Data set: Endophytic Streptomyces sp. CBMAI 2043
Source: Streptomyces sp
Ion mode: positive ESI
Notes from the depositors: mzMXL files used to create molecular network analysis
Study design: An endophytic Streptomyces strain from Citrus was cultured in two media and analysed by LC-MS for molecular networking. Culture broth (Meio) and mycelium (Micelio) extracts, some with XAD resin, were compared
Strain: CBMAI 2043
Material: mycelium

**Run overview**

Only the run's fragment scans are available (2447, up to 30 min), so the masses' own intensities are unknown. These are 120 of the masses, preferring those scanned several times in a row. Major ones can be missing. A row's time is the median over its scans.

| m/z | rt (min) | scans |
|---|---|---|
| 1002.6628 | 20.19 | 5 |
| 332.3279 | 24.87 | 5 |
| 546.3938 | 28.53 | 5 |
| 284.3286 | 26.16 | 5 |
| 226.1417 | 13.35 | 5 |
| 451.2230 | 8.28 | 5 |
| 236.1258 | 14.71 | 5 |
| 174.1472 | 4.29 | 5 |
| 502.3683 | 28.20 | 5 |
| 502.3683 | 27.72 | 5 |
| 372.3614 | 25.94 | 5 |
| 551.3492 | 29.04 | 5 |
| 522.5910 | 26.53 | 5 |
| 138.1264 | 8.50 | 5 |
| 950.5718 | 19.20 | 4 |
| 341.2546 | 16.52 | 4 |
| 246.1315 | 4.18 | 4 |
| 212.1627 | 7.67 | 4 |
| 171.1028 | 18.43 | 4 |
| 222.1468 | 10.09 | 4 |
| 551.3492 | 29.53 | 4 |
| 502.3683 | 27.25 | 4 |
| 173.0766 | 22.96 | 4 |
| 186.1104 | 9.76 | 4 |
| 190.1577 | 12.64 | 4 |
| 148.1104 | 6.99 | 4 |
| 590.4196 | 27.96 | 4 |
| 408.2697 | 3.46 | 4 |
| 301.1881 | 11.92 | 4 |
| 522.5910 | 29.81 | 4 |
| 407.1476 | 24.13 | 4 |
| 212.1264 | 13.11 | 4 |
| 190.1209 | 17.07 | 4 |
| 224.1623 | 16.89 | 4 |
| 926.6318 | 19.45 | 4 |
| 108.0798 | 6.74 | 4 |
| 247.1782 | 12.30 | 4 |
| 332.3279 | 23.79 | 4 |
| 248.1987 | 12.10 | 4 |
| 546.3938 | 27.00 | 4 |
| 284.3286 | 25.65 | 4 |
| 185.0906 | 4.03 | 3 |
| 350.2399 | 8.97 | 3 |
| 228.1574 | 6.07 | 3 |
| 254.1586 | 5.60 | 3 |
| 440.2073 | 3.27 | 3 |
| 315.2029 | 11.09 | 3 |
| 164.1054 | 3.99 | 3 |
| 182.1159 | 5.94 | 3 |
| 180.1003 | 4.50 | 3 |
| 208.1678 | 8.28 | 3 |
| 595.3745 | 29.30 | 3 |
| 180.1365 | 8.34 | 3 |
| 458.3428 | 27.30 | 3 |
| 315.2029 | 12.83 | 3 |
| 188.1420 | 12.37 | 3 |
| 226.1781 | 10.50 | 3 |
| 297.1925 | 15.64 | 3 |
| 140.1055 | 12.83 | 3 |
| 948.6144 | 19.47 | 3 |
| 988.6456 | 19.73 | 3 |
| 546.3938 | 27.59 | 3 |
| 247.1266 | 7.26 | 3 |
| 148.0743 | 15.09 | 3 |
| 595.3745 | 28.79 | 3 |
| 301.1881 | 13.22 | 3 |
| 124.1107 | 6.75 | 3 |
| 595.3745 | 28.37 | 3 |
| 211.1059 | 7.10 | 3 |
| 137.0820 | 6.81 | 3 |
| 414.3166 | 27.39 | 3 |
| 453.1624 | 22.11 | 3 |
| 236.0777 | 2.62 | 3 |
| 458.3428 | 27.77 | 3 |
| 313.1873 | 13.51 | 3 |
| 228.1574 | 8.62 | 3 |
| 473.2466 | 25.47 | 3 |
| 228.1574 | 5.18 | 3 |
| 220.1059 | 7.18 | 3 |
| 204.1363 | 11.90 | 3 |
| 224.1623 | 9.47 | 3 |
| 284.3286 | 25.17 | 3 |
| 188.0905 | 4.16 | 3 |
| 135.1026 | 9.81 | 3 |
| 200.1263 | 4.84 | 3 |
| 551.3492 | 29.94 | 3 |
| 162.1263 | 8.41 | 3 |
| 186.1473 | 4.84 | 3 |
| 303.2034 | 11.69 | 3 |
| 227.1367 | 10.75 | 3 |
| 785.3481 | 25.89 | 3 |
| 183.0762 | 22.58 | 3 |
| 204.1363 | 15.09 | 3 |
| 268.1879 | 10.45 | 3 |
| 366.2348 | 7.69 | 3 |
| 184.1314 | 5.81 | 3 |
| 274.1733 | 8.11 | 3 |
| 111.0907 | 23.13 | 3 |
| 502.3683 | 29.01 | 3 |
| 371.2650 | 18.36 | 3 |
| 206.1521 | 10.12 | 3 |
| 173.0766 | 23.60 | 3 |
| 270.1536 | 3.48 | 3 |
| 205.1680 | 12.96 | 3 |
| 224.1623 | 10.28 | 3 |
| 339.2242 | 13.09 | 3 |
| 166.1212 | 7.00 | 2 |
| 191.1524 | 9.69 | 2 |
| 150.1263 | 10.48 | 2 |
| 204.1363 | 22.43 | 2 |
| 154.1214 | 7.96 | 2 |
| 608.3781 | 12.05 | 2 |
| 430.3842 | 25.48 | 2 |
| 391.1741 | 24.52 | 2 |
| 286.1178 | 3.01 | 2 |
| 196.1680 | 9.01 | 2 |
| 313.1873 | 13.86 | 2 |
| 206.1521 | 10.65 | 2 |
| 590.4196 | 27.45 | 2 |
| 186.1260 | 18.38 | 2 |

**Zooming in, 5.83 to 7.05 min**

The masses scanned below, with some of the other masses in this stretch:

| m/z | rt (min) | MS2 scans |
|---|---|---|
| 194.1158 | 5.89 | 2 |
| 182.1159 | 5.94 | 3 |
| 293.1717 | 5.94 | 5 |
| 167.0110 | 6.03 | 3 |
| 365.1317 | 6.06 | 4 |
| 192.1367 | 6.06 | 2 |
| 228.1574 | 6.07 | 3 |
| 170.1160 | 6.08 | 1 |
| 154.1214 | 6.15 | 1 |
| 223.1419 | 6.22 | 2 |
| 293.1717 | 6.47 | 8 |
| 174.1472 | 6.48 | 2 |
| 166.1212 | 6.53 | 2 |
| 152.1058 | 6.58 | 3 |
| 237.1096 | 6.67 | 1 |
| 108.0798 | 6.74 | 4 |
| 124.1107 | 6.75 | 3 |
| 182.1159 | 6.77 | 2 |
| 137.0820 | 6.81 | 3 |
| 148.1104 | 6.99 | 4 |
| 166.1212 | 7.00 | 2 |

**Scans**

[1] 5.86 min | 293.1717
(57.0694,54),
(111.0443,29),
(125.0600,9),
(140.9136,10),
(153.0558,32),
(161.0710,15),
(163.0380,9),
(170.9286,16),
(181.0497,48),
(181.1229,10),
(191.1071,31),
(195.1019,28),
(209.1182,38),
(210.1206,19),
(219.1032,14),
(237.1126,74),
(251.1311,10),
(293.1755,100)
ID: Neutral losses: C4H8 to 237.1126. Ranked ion formulas (unconfirmed): C17H25O4+, score 0.57. If right, neutral C17H24O4, [M+H]+. Under C17H25O4+: fragment formulas: 237.1126 C13H17O4+, 209.1182 C12H17O3+, 195.1019 C11H15O3+, 191.1071 C12H15O2+, 181.1229 C11H17O2+, 181.0497 C9H9O4+, 125.0600 C7H9O2+, 111.0443 C6H7O2+, 57.0694 C4H9+. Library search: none.

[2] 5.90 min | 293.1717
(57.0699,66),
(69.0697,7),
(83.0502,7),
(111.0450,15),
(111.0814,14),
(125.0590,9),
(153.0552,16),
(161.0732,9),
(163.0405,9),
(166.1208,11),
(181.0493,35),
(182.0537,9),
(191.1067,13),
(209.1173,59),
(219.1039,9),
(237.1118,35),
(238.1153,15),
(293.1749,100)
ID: Neutral losses: C4H8 to 237.1118. Fragments with one fitting formula: 69.0697 C5H9+, 57.0699 C4H9+. Ranked ion formulas (unconfirmed): C17H25O4+, score 0.46. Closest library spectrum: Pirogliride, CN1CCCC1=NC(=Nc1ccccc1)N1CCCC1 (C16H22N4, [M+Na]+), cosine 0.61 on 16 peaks; too weak to name it.

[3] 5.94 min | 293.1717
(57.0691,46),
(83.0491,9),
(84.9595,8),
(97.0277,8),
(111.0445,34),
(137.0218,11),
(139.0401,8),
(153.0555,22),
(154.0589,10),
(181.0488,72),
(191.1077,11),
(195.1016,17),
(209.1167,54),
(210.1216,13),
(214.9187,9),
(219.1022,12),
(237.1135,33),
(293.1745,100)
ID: Ranked ion formulas (unconfirmed): C17H25O4+, score 0.57. If right, neutral C17H24O4, [M+H]+. Under C17H25O4+: fragments: 237.1135 C13H17O4+, 219.1022 C13H15O3+, 209.1167 C12H17O3+, 195.1016 C11H15O3+, 191.1077 C12H15O2+, 181.0488 C9H9O4+, 153.0555 C8H9O3+, 111.0445 C6H7O2+, 97.0277 C5H5O2+, 83.0491 C5H7O+, 57.0691 C4H9+. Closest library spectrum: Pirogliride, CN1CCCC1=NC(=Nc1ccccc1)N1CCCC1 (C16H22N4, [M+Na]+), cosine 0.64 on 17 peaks; too weak to name it.

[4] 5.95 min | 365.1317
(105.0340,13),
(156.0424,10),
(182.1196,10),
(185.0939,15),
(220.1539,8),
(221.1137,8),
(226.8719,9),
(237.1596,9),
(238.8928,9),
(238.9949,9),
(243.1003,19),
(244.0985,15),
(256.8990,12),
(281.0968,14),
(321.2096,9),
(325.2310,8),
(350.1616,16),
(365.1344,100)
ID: Best ion formula, uncertain: C20H22NaO5+. This scan alone may not settle the call.

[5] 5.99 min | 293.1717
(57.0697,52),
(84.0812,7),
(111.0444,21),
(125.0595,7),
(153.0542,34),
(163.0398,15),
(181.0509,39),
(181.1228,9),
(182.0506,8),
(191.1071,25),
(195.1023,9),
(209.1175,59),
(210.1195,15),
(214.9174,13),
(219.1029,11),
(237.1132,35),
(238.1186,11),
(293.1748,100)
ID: Fragments with one fitting formula: 111.0444 C6H7O2+, 84.0812 C5H10N+, 57.0697 C4H9+. Formula: undetermined. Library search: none.

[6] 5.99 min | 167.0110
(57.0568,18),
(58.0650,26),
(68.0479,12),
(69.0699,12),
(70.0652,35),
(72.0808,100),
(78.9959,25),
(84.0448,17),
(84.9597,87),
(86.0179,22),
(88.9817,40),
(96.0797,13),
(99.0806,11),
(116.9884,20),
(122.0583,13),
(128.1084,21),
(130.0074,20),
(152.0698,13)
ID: Reads as inorganic or metal-containing ion. This scan alone may not settle the call. Estimated probability 0.78.

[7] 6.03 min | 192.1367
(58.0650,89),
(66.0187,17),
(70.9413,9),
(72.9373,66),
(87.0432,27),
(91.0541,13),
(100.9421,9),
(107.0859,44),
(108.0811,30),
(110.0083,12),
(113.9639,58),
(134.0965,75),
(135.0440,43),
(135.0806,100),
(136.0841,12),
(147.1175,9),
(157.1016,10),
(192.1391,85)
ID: C12H18NO+; most likely C12H17NO as [M+H]+. No structure assigned. Estimated probability 0.73.
Peak assignments: 192.1391 = C12H18NO+ (precursor); 157.1016 = C12H13+; 147.1175 = C11H15+; 135.0806 = C9H11O+; 134.0965 = C9H12N+; 108.0811 = C7H10N+; 107.0859 = C8H11+; 91.0541 = C7H7+; 58.0650 = C3H8N+

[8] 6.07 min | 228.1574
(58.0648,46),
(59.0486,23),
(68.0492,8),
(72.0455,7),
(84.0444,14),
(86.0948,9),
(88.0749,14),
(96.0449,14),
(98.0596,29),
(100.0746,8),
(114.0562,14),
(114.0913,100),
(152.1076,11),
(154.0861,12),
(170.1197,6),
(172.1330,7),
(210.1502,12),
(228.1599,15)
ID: C12H22NO3+; most likely C12H21NO3 as [M+H]+. No structure assigned. Estimated probability 0.82.
Peak assignments: 228.1599 = C12H22NO3+ (precursor); 172.1330 = C9H18NO2+; 154.0861 = C8H12NO2+; 152.1076 = C9H14NO+; 114.0913 = C6H12NO+; 98.0596 = C5H8NO+; 96.0449 = C5H6NO+; 88.0749 = C4H10NO+; 84.0444 = C4H6NO+; 68.0492 = C4H6N+; 59.0486 = C3H7O+; 58.0648 = C3H8N+

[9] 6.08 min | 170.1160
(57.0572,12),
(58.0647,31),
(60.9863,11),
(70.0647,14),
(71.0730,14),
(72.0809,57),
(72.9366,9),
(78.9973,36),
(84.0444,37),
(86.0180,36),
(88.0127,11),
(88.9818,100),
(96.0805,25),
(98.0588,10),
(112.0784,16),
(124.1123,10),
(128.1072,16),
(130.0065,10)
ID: Best ion formula, uncertain: C9H16NO2+. Some main peaks are unassigned, so the spectrum may be mixed.

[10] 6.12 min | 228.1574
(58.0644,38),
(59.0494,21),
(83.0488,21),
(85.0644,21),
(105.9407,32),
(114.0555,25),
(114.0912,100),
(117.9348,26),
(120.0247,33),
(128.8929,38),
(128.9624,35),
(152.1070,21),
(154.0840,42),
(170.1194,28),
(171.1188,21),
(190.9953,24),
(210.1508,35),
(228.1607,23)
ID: C12H22NO3+; most likely C12H21NO3 as [M+H]+. No structure assigned.

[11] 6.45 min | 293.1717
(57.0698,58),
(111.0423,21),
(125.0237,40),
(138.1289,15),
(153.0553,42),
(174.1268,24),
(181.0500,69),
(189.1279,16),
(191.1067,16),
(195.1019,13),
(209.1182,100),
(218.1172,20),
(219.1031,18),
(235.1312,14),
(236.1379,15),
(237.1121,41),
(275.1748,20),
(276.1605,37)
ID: The ion is C17H25O4+. Estimated probability 0.96.
Peak assignments: 237.1121 = C13H17O4+; 209.1182 = C12H17O3+; 195.1019 = C11H15O3+; 191.1067 = C12H15O2+; 189.1279 = C13H17O+; 181.0500 = C9H9O4+; 153.0553 = C8H9O3+; 125.0237 = C6H5O3+; 57.0698 = C4H9+

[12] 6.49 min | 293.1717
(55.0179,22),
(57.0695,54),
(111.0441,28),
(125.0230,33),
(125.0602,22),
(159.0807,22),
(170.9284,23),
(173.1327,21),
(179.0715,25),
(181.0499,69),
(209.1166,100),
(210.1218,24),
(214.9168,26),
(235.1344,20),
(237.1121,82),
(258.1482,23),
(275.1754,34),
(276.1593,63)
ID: The ion is C17H25O4+. Estimated probability 0.95.
Peak assignments: 237.1121 = C13H17O4+; 209.1166 = C12H17O3+; 181.0499 = C9H9O4+; 173.1327 = C13H17+; 159.0807 = C11H11O+; 125.0602 = C7H9O2+; 125.0230 = C6H5O3+; 111.0441 = C6H7O2+; 57.0695 = C4H9+; 55.0179 = C3H3O+

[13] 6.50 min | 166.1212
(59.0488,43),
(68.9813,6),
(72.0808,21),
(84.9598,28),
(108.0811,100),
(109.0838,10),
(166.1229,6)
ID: The ion is C10H16NO+. Estimated probability 1.00.
Peak assignments: 166.1229 = C10H16NO+ (precursor); 108.0811 = C7H10N+; 72.0808 = C4H10N+; 59.0488 = C3H7O+

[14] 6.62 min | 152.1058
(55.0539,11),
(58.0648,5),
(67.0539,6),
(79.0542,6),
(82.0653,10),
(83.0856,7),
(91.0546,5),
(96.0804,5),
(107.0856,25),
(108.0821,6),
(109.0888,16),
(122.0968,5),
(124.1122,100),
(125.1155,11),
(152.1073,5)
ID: C9H14NO+; most likely C9H13NO as [M+H]+. No structure assigned. Estimated probability 0.86.
Peak assignments: 152.1073 = C9H14NO+ (precursor); 124.1122 = C8H14N+; 122.0968 = C8H12N+; 107.0856 = C8H11+; 96.0804 = C6H10N+; 91.0546 = C7H7+; 83.0856 = C6H11+; 82.0653 = C5H8N+; 79.0542 = C6H7+; 67.0539 = C5H7+; 58.0648 = C3H8N+; 55.0539 = C4H7+

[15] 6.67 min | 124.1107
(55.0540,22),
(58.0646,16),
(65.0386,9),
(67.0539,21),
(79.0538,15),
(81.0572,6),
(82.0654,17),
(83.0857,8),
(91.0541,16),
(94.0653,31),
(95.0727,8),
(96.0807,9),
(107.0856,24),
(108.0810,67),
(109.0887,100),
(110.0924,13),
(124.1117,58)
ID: The ion is C8H14N+. Estimated probability 1.00.
Peak assignments: 124.1117 = C8H14N+ (precursor); 108.0810 = C7H10N+; 107.0856 = C8H11+; 96.0807 = C6H10N+; 94.0653 = C6H8N+; 83.0857 = C6H11+; 82.0654 = C5H8N+; 79.0538 = C6H7+; 67.0539 = C5H7+; 65.0386 = C5H5+; 58.0646 = C3H8N+; 55.0540 = C4H7+

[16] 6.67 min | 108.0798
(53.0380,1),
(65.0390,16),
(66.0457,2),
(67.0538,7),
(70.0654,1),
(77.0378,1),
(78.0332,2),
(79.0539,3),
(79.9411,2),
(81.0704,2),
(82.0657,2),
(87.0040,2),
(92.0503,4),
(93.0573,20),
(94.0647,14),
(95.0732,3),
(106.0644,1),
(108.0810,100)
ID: The ion is C7H10N+. Estimated probability 0.99.
Peak assignments: 108.0810 = C7H10N+ (precursor); 94.0647 = C6H8N+; 93.0573 = C6H7N+•; 92.0503 = C6H6N+; 82.0657 = C5H8N+; 81.0704 = C6H9+; 79.0539 = C6H7+; 78.0332 = C5H4N+; 77.0378 = C6H5+; 70.0654 = C4H8N+; 67.0538 = C5H7+; 65.0390 = C5H5+; 53.0380 = C4H5+

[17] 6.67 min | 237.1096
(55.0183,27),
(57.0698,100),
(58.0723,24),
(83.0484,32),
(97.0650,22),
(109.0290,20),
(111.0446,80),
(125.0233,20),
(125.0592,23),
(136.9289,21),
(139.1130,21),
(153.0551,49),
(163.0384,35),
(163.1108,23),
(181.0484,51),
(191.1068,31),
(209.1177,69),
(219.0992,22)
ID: The ion is C13H17O4+. Estimated probability 0.99.
Peak assignments: 209.1177 = C12H17O3+; 191.1068 = C12H15O2+; 163.0384 = C9H7O3+; 153.0551 = C8H9O3+; 125.0592 = C7H9O2+; 125.0233 = C6H5O3+; 111.0446 = C6H7O2+; 109.0290 = C6H5O2+; 97.0650 = C6H9O+; 83.0484 = C5H7O+; 57.0698 = C4H9+; 55.0183 = C3H3O+

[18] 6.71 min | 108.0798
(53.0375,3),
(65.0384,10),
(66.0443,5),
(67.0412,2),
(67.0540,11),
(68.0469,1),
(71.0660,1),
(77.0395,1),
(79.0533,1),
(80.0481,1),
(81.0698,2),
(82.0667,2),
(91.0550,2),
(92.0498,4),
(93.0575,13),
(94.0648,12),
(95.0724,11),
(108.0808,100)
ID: The ion is C7H10N+. Estimated probability 0.99. Class: Pyridines and derivatives.
Peak assignments: 108.0808 = C7H10N+ (precursor); 94.0648 = C6H8N+; 93.0575 = C6H7N+•; 92.0498 = C6H6N+; 91.0550 = C7H7+; 81.0698 = C6H9+; 79.0533 = C6H7+; 77.0395 = C6H5+; 67.0540 = C5H7+; 65.0384 = C5H5+

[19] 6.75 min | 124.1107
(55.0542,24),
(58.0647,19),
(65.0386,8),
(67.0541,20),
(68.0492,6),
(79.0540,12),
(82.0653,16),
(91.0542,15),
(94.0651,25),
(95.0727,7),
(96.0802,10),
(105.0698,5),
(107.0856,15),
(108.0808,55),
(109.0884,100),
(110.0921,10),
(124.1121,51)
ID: C8H14N+; most likely C8H13N as [M+H]+. No structure assigned. Estimated probability 0.98.
Peak assignments: 124.1121 = C8H14N+ (precursor); 108.0808 = C7H10N+; 107.0856 = C8H11+; 96.0802 = C6H10N+; 94.0651 = C6H8N+; 82.0653 = C5H8N+; 79.0540 = C6H7+; 68.0492 = C4H6N+; 67.0541 = C5H7+; 65.0386 = C5H5+; 58.0647 = C3H8N+; 55.0542 = C4H7+
Structure candidates for C8H13N [M+H]+, most likely first: 2,4,6-trimethyl-3,4-dihydropyridine, CC1=CC(C)CC(C)=N1, p=0.35; 2,5,6-trimethyl-3,4-dihydropyridine, CC1=NC(C)=C(C)CC1, p=0.16; 2,2,3-trimethyl-5-methylidene-1H-pyrrole, C=C1C=C(C)C(C)(C)N1, p=0.07; not listed, p=0.42

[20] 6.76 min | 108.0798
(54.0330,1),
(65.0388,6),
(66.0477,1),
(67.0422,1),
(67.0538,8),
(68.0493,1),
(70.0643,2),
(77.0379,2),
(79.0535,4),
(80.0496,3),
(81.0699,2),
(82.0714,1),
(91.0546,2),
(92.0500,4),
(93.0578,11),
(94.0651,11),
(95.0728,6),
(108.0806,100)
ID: The ion is C7H10N+. Estimated probability 0.99.
Peak assignments: 108.0806 = C7H10N+ (precursor); 94.0651 = C6H8N+; 93.0578 = C6H7N+•; 92.0500 = C6H6N+; 91.0546 = C7H7+; 81.0699 = C6H9+; 80.0496 = C5H6N+; 79.0535 = C6H7+; 77.0379 = C6H5+; 70.0643 = C4H8N+; 68.0493 = C4H6N+; 67.0538 = C5H7+; 65.0388 = C5H5+; 54.0330 = C3H4N+

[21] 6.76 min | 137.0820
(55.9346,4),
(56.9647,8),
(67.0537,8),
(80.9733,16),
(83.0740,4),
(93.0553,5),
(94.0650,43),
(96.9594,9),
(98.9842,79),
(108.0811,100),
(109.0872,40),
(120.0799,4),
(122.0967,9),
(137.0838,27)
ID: Fragments with one fitting formula: 108.0811 C7H10N+, 94.0650 C6H8N+, 67.0537 C5H7+. Formula: undetermined. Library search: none.

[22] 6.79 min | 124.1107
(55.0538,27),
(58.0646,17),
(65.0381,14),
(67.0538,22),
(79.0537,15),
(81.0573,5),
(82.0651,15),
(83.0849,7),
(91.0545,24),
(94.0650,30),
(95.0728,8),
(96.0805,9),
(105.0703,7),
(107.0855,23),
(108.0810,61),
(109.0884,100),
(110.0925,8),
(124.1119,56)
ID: C8H14N+; most likely C8H13N as [M+H]+. No structure assigned. Estimated probability 0.98.
Peak assignments: 124.1119 = C8H14N+ (precursor); 108.0810 = C7H10N+; 107.0855 = C8H11+; 96.0805 = C6H10N+; 94.0650 = C6H8N+; 83.0849 = C6H11+; 82.0651 = C5H8N+; 79.0537 = C6H7+; 67.0538 = C5H7+; 65.0381 = C5H5+; 58.0646 = C3H8N+; 55.0538 = C4H7+
Structure candidates for C8H13N [M+H]+, most likely first: 2,4,6-trimethyl-3,4-dihydropyridine, CC1=CC(C)CC(C)=N1, p=0.35; 2,5,6-trimethyl-3,4-dihydropyridine, CC1=NC(C)=C(C)CC1, p=0.16; 2,2,3-trimethyl-5-methylidene-1H-pyrrole, C=C1C=C(C)C(C)(C)N1, p=0.07; not listed, p=0.42

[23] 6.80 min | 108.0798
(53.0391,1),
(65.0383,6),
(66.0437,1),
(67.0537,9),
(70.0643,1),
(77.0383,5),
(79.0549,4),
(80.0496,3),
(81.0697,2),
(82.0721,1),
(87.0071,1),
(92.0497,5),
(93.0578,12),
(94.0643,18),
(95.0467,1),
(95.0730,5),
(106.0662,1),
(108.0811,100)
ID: The ion is C7H10N+. Estimated probability 0.99. Class: Pyridines and derivatives.
Peak assignments: 108.0811 = C7H10N+ (precursor); 94.0643 = C6H8N+; 93.0578 = C6H7N+•; 92.0497 = C6H6N+; 81.0697 = C6H9+; 80.0496 = C5H6N+; 79.0549 = C6H7+; 77.0383 = C6H5+; 70.0643 = C4H8N+; 67.0537 = C5H7+; 65.0383 = C5H5+; 53.0391 = C4H5+

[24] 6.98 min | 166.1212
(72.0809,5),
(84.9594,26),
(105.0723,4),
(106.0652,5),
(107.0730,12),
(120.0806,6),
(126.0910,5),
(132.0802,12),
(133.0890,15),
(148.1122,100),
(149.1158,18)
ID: The ion is C10H16NO+. Estimated probability 1.00. Class: Benzene and substituted derivatives.
Peak assignments: 148.1122 = C10H14N+; 133.0890 = C9H11N+•; 132.0802 = C9H10N+; 126.0910 = C7H12NO+; 120.0806 = C8H10N+; 107.0730 = C7H9N+•; 106.0652 = C7H8N+; 72.0809 = C4H10N+

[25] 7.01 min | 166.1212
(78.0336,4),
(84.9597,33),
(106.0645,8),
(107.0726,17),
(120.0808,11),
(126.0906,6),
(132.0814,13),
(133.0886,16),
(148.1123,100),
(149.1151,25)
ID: The ion is C10H16NO+. Estimated probability 1.00.
Peak assignments: 148.1123 = C10H14N+; 132.0814 = C9H10N+; 126.0906 = C7H12NO+; 120.0808 = C8H10N+; 107.0726 = C7H9N+•; 106.0645 = C7H8N+; 78.0336 = C5H4N+

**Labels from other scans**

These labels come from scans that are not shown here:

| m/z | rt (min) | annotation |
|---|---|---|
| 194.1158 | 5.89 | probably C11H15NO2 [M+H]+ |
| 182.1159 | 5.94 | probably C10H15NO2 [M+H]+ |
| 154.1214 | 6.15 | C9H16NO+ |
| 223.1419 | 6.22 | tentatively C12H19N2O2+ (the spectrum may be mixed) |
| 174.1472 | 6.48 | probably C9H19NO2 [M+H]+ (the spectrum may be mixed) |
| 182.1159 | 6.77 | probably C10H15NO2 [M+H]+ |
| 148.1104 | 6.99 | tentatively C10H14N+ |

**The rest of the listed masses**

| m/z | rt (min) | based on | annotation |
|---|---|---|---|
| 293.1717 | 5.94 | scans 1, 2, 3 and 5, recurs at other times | unlabelled (perhaps background, or a peak's tail) |
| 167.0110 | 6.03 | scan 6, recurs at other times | probably an inorganic or metal-containing ion (perhaps background, or a peak's tail) |
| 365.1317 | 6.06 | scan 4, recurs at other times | tentatively C20H22NaO5+ (perhaps background, or a peak's tail) |
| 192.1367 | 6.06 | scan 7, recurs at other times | probably C12H17NO [M+H]+ (perhaps background, or a peak's tail) |
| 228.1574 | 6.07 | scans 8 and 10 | probably C12H21NO3 [M+H]+ |
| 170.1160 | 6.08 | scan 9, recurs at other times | tentatively C9H16NO2+ (the spectrum may be mixed) (perhaps background, or a peak's tail) |
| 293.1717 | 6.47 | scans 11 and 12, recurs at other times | C17H25O4+ (perhaps background, or a peak's tail) |
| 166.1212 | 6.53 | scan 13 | C10H16NO+ |
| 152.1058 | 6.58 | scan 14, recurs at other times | probably C9H13NO [M+H]+ (perhaps background, or a peak's tail) |
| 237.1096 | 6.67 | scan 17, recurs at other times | C13H17O4+ (perhaps background, or a peak's tail) |
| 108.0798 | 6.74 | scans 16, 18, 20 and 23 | C7H10N+ |
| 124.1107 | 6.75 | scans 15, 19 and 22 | probably C8H13N [M+H]+ |
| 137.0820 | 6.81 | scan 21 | unlabelled |
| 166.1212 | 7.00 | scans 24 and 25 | C10H16NO+ |